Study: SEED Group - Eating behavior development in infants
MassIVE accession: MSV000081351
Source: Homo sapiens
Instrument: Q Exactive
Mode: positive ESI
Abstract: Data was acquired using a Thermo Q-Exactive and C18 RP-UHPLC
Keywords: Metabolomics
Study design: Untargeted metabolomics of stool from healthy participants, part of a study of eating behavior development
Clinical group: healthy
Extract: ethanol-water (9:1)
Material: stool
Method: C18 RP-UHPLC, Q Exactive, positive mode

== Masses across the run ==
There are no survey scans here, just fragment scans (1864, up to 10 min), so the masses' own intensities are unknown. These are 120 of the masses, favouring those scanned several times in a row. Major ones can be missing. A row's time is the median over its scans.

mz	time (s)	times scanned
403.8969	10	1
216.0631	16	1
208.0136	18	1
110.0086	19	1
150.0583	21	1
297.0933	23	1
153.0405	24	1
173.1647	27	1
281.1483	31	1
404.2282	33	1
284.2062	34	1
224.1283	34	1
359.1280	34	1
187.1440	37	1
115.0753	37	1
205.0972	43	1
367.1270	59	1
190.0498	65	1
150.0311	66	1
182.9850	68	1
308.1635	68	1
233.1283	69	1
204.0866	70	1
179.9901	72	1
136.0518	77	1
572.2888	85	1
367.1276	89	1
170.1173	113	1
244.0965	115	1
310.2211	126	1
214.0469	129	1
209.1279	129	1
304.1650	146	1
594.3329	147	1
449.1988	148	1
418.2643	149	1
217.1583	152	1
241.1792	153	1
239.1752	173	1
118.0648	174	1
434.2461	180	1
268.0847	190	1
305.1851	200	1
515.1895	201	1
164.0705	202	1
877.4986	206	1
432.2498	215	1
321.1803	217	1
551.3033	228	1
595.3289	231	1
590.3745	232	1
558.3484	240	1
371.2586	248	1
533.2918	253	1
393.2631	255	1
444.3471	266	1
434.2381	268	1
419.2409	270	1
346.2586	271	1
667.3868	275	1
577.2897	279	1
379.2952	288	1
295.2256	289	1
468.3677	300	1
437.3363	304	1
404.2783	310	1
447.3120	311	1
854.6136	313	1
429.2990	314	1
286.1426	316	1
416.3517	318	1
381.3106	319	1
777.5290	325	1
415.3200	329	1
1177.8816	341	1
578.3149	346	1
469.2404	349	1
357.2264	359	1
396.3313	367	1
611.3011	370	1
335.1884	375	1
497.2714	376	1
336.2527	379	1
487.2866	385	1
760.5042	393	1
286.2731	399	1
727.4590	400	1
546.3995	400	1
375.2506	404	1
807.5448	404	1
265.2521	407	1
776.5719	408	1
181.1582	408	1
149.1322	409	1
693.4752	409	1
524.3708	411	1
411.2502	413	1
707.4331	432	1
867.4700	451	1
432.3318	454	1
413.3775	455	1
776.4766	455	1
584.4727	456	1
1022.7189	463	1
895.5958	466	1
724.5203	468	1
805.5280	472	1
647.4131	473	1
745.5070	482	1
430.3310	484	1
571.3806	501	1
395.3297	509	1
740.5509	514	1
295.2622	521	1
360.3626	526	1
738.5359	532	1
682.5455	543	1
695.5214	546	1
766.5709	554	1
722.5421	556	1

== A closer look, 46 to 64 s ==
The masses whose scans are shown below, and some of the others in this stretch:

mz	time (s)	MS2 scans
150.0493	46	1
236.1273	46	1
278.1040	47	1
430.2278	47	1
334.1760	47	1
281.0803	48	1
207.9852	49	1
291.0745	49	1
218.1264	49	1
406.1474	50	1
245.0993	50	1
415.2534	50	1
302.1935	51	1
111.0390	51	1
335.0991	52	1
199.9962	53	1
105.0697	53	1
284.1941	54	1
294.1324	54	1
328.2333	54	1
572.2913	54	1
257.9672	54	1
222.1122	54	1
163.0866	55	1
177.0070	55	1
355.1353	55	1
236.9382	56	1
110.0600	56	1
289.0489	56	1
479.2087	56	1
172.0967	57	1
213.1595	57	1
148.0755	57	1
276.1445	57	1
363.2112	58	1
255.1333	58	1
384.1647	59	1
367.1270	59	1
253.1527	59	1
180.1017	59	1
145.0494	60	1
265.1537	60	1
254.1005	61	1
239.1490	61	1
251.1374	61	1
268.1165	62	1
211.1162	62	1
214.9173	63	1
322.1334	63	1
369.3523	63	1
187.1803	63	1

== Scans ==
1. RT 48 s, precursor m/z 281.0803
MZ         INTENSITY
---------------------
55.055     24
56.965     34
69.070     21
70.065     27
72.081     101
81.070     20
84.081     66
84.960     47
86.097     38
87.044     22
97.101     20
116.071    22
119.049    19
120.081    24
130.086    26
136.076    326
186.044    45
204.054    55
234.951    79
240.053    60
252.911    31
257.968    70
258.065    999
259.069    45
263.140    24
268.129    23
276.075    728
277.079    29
By mass alone: 136.076 C8H10NO+, 84.081 C5H10N+, 72.081 C4H10N+. No formula scored well. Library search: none.

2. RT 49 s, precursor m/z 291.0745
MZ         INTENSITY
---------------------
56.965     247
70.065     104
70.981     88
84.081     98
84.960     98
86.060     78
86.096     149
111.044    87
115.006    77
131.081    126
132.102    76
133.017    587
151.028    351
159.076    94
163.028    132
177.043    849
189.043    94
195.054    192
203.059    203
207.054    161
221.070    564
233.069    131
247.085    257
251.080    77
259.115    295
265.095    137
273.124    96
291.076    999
Likely calcium adduct ion: CaC10H19O7+. (p = 0.53)

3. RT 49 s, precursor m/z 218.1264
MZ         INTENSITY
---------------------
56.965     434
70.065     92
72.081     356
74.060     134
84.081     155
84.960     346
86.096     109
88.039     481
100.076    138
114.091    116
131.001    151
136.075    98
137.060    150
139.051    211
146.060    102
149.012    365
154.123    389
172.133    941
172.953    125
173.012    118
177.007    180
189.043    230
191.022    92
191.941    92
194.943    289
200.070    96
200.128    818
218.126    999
By mass alone: 154.123 C9H16NO+, 114.091 C6H12NO+, 100.076 C5H10NO+, 86.096 C5H12N+, 84.081 C5H10N+, 74.060 C3H8NO+, 72.081 C4H10N+, 70.065 C4H8N+. No formula scored well. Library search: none.

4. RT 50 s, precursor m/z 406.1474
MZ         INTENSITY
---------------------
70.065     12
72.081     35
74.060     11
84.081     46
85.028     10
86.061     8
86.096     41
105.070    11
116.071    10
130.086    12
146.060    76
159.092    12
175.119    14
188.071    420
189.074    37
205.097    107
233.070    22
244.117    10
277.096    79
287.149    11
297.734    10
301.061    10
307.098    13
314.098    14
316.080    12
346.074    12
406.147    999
By mass alone: 86.096 C5H12N+, 84.081 C5H10N+, 72.081 C4H10N+. No formula scored well. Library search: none.

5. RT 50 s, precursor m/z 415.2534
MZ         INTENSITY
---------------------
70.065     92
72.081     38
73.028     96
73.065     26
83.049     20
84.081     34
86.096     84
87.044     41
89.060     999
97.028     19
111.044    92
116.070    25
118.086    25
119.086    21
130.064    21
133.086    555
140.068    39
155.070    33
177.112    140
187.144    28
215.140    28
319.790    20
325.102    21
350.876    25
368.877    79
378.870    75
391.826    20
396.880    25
Likely Nonaethylene glycol, OCCOCCOCCOCCOCCOCCOCCOCCOCCO or a close isomer (C18H38O10, [M+H]+). (p = 0.76). Class: Organooxygen compounds.
Candidates for C18H38O10 [M+H]+, with the chance of each:
- Nonaethylene glycol, OCCOCCOCCOCCOCCOCCOCCOCCOCCO: 0.41
- something else: 0.59
Peak assignments:
- 73.028 = C3H5O2+
- 87.044 = C4H7O2+
- 89.060 = C4H9O2+
- 111.044 = C6H7O2+
- 133.086 = C6H13O3+
- 177.112 = C8H17O4+

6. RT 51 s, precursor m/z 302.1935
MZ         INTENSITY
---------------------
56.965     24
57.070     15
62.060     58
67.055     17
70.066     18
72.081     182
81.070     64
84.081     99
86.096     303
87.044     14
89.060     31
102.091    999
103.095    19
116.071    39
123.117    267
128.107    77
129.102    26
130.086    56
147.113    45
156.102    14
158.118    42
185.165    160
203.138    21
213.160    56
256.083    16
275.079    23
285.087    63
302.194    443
Best ion formula, uncertain: C15H28NO5+. (p = 0.74).
Candidates for C15H27NO5 [M+H]+, with the chance of each:
- CC1(C)CC(OC(=O)CCC(=O)O)CC(C)(C)N1CCO: 0.18
- CCON1C(C)(C)CC(OC(=O)CCC(=O)O)CC1(C)C: 0.05
- something else: 0.77
Peak assignments:
- 62.060 = C2H8NO+
- 72.081 = C4H10N+
- 81.070 = C6H9+
- 84.081 = C5H10N+
- 86.096 = C5H12N+
- 102.091 = C5H12NO+
- 123.117 = C9H15+
- 128.107 = C7H14NO+
- 130.086 = C6H12NO2+
- 158.118 = C8H16NO2+
- 302.194 = precursor

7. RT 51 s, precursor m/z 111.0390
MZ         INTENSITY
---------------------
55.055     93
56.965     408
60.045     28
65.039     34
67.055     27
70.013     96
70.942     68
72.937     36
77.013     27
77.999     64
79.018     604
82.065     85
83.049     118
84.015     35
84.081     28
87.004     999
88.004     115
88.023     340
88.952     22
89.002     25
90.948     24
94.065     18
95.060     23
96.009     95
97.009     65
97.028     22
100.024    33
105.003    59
No formula scored well. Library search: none.

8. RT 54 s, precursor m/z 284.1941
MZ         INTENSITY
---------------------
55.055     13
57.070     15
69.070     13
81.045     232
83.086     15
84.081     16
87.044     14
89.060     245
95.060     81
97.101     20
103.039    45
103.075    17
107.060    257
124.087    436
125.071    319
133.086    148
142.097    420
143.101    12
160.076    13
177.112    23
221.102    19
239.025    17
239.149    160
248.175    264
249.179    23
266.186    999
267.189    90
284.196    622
By mass alone: 133.086 C6H13O3+, 89.060 C4H9O2+, 81.045 C4H5N2+. No formula scored well. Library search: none.

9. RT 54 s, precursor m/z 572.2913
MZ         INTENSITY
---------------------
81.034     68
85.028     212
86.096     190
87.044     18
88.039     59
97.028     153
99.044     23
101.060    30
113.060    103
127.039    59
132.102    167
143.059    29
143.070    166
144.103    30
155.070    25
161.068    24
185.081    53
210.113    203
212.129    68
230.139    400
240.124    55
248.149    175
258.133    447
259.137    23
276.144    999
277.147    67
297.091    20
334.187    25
Best ion formula, uncertain: C24H46NO14+. (p = 0.75).
Peak assignments:
- 81.034 = C5H5O+
- 85.028 = C4H5O2+
- 86.096 = C5H12N+
- 88.039 = C3H6NO2+
- 97.028 = C5H5O2+
- 113.060 = C6H9O2+
- 127.039 = C6H7O3+
- 132.102 = C6H14NO2+
- 143.070 = C7H11O3+
- 185.081 = C9H13O4+
- 210.113 = C11H16NO3+
- 212.129 = C11H18NO3+
- 230.139 = C11H20NO4+
- 240.124 = C12H18NO4+
- 248.149 = C11H22NO5+
- 258.133 = C12H20NO5+
- 276.144 = C12H22NO6+

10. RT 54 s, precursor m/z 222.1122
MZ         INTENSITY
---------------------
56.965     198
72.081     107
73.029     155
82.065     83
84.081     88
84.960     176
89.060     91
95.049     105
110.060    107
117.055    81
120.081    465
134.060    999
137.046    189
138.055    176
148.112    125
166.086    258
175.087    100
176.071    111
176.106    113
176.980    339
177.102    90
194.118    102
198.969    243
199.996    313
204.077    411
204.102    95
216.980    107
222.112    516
Likely formula C12H15NO3 ([M+H]+, ion C12H16NO3+). (p = 0.74).
Peak assignments:
- 72.081 = C4H10N+
- 73.029 = C3H5O2+
- 82.065 = C5H8N+
- 84.081 = C5H10N+
- 95.049 = C6H7O+
- 110.060 = C6H8NO+
- 117.055 = C5H9O3+
- 120.081 = C8H10N+
- 134.060 = C8H8NO+
- 138.055 = C7H8NO2+
- 148.112 = C10H14N+
- 166.086 = C9H12NO2+
- 176.071 = C10H10NO2+
- 176.106 = C11H14NO+
- 194.118 = C11H16NO2+
- 204.102 = C12H14NO2+
- 222.112 = precursor

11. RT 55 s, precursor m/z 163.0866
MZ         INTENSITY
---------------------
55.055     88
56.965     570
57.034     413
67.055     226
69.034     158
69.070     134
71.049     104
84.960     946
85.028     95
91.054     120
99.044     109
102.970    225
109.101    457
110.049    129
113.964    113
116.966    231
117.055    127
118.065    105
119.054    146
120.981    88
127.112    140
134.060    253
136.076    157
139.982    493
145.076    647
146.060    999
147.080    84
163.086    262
Likely formula C9H10N2O ([M+H]+, ion C9H11N2O+).

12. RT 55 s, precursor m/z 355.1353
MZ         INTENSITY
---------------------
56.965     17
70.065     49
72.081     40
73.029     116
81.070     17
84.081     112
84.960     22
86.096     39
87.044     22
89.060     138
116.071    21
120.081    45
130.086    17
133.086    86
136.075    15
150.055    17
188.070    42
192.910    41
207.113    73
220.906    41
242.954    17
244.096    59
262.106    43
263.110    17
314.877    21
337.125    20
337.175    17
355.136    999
Mass differences fit H2O to 337.125. By mass alone: 130.086 C6H12NO2+, 120.081 C8H10N+, 116.071 C5H10NO2+, 89.060 C4H9O2+, 87.044 C4H7O2+, 86.096 C5H12N+, 84.081 C5H10N+, 81.070 C6H9+, 73.029 C3H5O2+, 72.081 C4H10N+, 70.065 C4H8N+. No formula scored well. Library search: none.

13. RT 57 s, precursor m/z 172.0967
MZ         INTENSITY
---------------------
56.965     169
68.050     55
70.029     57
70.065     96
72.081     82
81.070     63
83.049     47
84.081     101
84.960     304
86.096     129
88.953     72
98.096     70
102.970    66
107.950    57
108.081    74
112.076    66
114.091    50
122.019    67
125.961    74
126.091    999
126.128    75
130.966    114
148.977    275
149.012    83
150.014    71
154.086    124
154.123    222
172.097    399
Likely formula C8H13NO3 ([M+H]+, ion C8H14NO3+). (p = 0.82).
Peak assignments:
- 68.050 = C4H6N+
- 70.029 = C3H4NO+
- 70.065 = C4H8N+
- 72.081 = C4H10N+
- 81.070 = C6H9+
- 83.049 = C5H7O+
- 84.081 = C5H10N+
- 86.096 = C5H12N+
- 98.096 = C6H12N+
- 108.081 = C7H10N+
- 112.076 = C6H10NO+
- 114.091 = C6H12NO+
- 126.091 = C7H12NO+
- 154.086 = C8H12NO2+
- 172.097 = precursor

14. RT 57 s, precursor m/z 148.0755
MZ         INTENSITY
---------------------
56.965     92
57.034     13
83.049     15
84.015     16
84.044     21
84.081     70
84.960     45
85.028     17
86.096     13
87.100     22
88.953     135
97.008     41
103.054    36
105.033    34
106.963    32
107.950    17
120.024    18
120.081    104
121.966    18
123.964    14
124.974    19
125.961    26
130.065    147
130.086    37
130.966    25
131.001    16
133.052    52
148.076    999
Likely formula C9H9NO ([M+H]+, ion C9H10NO+).

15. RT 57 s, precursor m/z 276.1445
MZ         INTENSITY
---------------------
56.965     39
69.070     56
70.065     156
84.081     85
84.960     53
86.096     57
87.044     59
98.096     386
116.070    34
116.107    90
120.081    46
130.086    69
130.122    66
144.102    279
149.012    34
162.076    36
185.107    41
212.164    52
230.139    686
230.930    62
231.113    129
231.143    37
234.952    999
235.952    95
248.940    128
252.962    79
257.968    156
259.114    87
Likely formula C12H21NO6 ([M+H]+, ion C12H22NO6+). (p = 0.79). Class: Carboxylic acids and derivatives. A better scan would help confirm this.
Peak assignments:
- 69.070 = C5H9+
- 70.065 = C4H8N+
- 84.081 = C5H10N+
- 86.096 = C5H12N+
- 87.044 = C4H7O2+
- 98.096 = C6H12N+
- 116.107 = C6H14NO+
- 120.081 = C8H10N+
- 130.086 = C6H12NO2+
- 130.122 = C7H16NO+
- 144.102 = C7H14NO2+
- 230.139 = C11H20NO4+

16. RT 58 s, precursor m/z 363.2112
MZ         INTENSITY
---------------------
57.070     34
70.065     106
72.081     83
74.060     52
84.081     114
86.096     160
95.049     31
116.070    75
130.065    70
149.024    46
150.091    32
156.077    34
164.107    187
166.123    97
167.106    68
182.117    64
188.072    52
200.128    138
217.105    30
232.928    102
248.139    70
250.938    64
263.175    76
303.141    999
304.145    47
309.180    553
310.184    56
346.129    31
Best ion formula, uncertain: C16H31N2O7+. A better scan would help confirm this. (p = 0.73).
Peak assignments:
- 70.065 = C4H8N+
- 72.081 = C4H10N+
- 74.060 = C3H8NO+
- 84.081 = C5H10N+
- 86.096 = C5H12N+
- 116.070 = C5H10NO2+
- 130.065 = C9H8N+
- 149.024 = C8H5O3+
- 164.107 = C10H14NO+
- 166.123 = C10H16NO+
- 167.106 = C10H15O2+
- 182.117 = C10H16NO2+
- 200.128 = C10H18NO3+
- 263.175 = C15H23N2O2+
- 309.180 = C16H25N2O4+

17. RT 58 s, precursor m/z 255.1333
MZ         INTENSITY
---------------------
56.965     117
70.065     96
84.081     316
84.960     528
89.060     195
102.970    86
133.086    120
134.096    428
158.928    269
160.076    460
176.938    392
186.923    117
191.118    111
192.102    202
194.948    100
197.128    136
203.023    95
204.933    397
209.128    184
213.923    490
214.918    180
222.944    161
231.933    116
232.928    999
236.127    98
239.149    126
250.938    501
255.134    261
Best ion formula, uncertain: C12H19N2O4+. A better scan would help confirm this. Some main peaks are unassigned, so the spectrum may be mixed.

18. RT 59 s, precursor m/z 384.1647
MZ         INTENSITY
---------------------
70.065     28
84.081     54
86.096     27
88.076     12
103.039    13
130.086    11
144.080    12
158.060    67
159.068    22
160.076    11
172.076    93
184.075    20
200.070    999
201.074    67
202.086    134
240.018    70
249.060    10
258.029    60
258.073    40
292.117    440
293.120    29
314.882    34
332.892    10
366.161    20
By mass alone: 84.081 C5H10N+. Candidate ion formulas, none certain: C18H26NO8+, score 0.43; C19H30NO3S2+, score 0.15. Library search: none.

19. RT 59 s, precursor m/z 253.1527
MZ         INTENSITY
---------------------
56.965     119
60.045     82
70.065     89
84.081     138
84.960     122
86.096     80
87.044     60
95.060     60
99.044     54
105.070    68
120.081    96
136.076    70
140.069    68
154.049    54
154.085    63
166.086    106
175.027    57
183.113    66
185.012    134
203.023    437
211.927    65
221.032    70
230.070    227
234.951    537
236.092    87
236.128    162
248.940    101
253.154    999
Best ion formula, uncertain: C13H21N2O3+. A better scan would help confirm this.

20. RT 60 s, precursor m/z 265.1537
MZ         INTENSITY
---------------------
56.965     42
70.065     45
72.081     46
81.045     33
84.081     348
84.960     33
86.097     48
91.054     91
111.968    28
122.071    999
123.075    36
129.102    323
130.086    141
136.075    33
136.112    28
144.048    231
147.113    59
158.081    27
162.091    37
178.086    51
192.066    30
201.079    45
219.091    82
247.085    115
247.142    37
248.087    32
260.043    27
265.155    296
Likely formula C14H20N2O3 ([M+H]+, ion C14H21N2O3+).

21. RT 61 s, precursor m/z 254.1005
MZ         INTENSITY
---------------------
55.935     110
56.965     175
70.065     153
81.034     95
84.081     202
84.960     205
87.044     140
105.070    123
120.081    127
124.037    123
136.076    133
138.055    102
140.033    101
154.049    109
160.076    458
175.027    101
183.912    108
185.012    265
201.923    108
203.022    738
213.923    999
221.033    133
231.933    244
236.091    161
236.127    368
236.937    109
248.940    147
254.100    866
Mass differences fit H2O to 236.091. By mass alone: 140.033 C6H6NO3+, 138.055 C7H8NO2+, 120.081 C8H10N+, 105.070 C8H9+, 87.044 C4H7O2+, 84.081 C5H10N+, 81.034 C5H5O+, 70.065 C4H8N+. No formula scored well. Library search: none.

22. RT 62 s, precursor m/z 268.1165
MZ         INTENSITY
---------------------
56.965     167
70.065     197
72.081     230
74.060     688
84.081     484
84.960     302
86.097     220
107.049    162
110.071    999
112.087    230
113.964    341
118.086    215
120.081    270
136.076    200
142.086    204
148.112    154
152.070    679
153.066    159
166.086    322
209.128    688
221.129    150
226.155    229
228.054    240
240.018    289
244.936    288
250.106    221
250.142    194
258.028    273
Mass differences fit H2O to 250.106. By mass alone: 148.112 C10H14N+, 142.086 C7H12NO2+, 136.076 C8H10NO+, 120.081 C8H10N+, 118.086 C5H12NO2+, 110.071 C5H8N3+, 107.049 C7H7O+, 86.097 C5H12N+, 84.081 C5H10N+, 74.060 C3H8NO+, 72.081 C4H10N+, 70.065 C4H8N+. No formula scored well. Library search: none.

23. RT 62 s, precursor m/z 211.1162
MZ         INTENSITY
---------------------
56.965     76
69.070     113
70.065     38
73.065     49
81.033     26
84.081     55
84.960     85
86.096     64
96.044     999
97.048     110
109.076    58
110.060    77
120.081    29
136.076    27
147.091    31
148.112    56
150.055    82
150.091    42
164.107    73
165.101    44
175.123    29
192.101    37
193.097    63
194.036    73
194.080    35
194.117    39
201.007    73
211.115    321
By mass alone: 86.096 C5H12N+, 84.081 C5H10N+, 69.070 C5H9+. No formula scored well. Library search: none.

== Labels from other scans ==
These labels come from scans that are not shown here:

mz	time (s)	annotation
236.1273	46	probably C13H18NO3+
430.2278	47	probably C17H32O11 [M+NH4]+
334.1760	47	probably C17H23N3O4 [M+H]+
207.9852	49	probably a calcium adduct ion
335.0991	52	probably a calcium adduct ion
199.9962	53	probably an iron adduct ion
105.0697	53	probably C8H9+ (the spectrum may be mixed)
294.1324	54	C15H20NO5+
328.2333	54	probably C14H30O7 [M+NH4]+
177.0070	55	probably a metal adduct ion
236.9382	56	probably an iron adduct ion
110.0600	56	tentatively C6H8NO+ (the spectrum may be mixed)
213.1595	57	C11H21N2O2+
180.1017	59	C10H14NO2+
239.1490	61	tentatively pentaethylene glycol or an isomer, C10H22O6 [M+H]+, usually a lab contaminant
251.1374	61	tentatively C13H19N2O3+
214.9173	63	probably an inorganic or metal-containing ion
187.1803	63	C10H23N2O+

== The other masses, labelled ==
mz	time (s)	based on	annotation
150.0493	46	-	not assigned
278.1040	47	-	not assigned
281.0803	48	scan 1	not assigned
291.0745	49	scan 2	probably a calcium adduct ion
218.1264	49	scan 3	not assigned
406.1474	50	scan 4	not assigned
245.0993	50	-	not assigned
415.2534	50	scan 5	likely Nonaethylene glycol or an isomer, C18H38O10 [M+H]+, usually a lab contaminant
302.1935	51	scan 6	tentatively C15H28NO5+
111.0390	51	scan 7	not assigned
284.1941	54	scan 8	not assigned
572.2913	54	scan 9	tentatively C24H46NO14+
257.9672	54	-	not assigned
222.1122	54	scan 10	probably C12H15NO3 [M+H]+
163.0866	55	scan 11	probably C9H10N2O [M+H]+
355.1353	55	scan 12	not assigned
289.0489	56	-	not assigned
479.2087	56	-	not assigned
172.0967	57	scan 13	probably C8H13NO3 [M+H]+
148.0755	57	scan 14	probably C9H9NO [M+H]+
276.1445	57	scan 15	probably C12H21NO6 [M+H]+
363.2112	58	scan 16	tentatively C16H31N2O7+
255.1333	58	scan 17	tentatively C12H19N2O4+ (the spectrum may be mixed)
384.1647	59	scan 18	not assigned
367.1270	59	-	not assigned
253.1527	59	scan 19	tentatively C13H21N2O3+
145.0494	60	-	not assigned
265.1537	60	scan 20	probably C14H20N2O3 [M+H]+
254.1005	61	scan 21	not assigned
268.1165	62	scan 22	not assigned
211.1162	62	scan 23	not assigned
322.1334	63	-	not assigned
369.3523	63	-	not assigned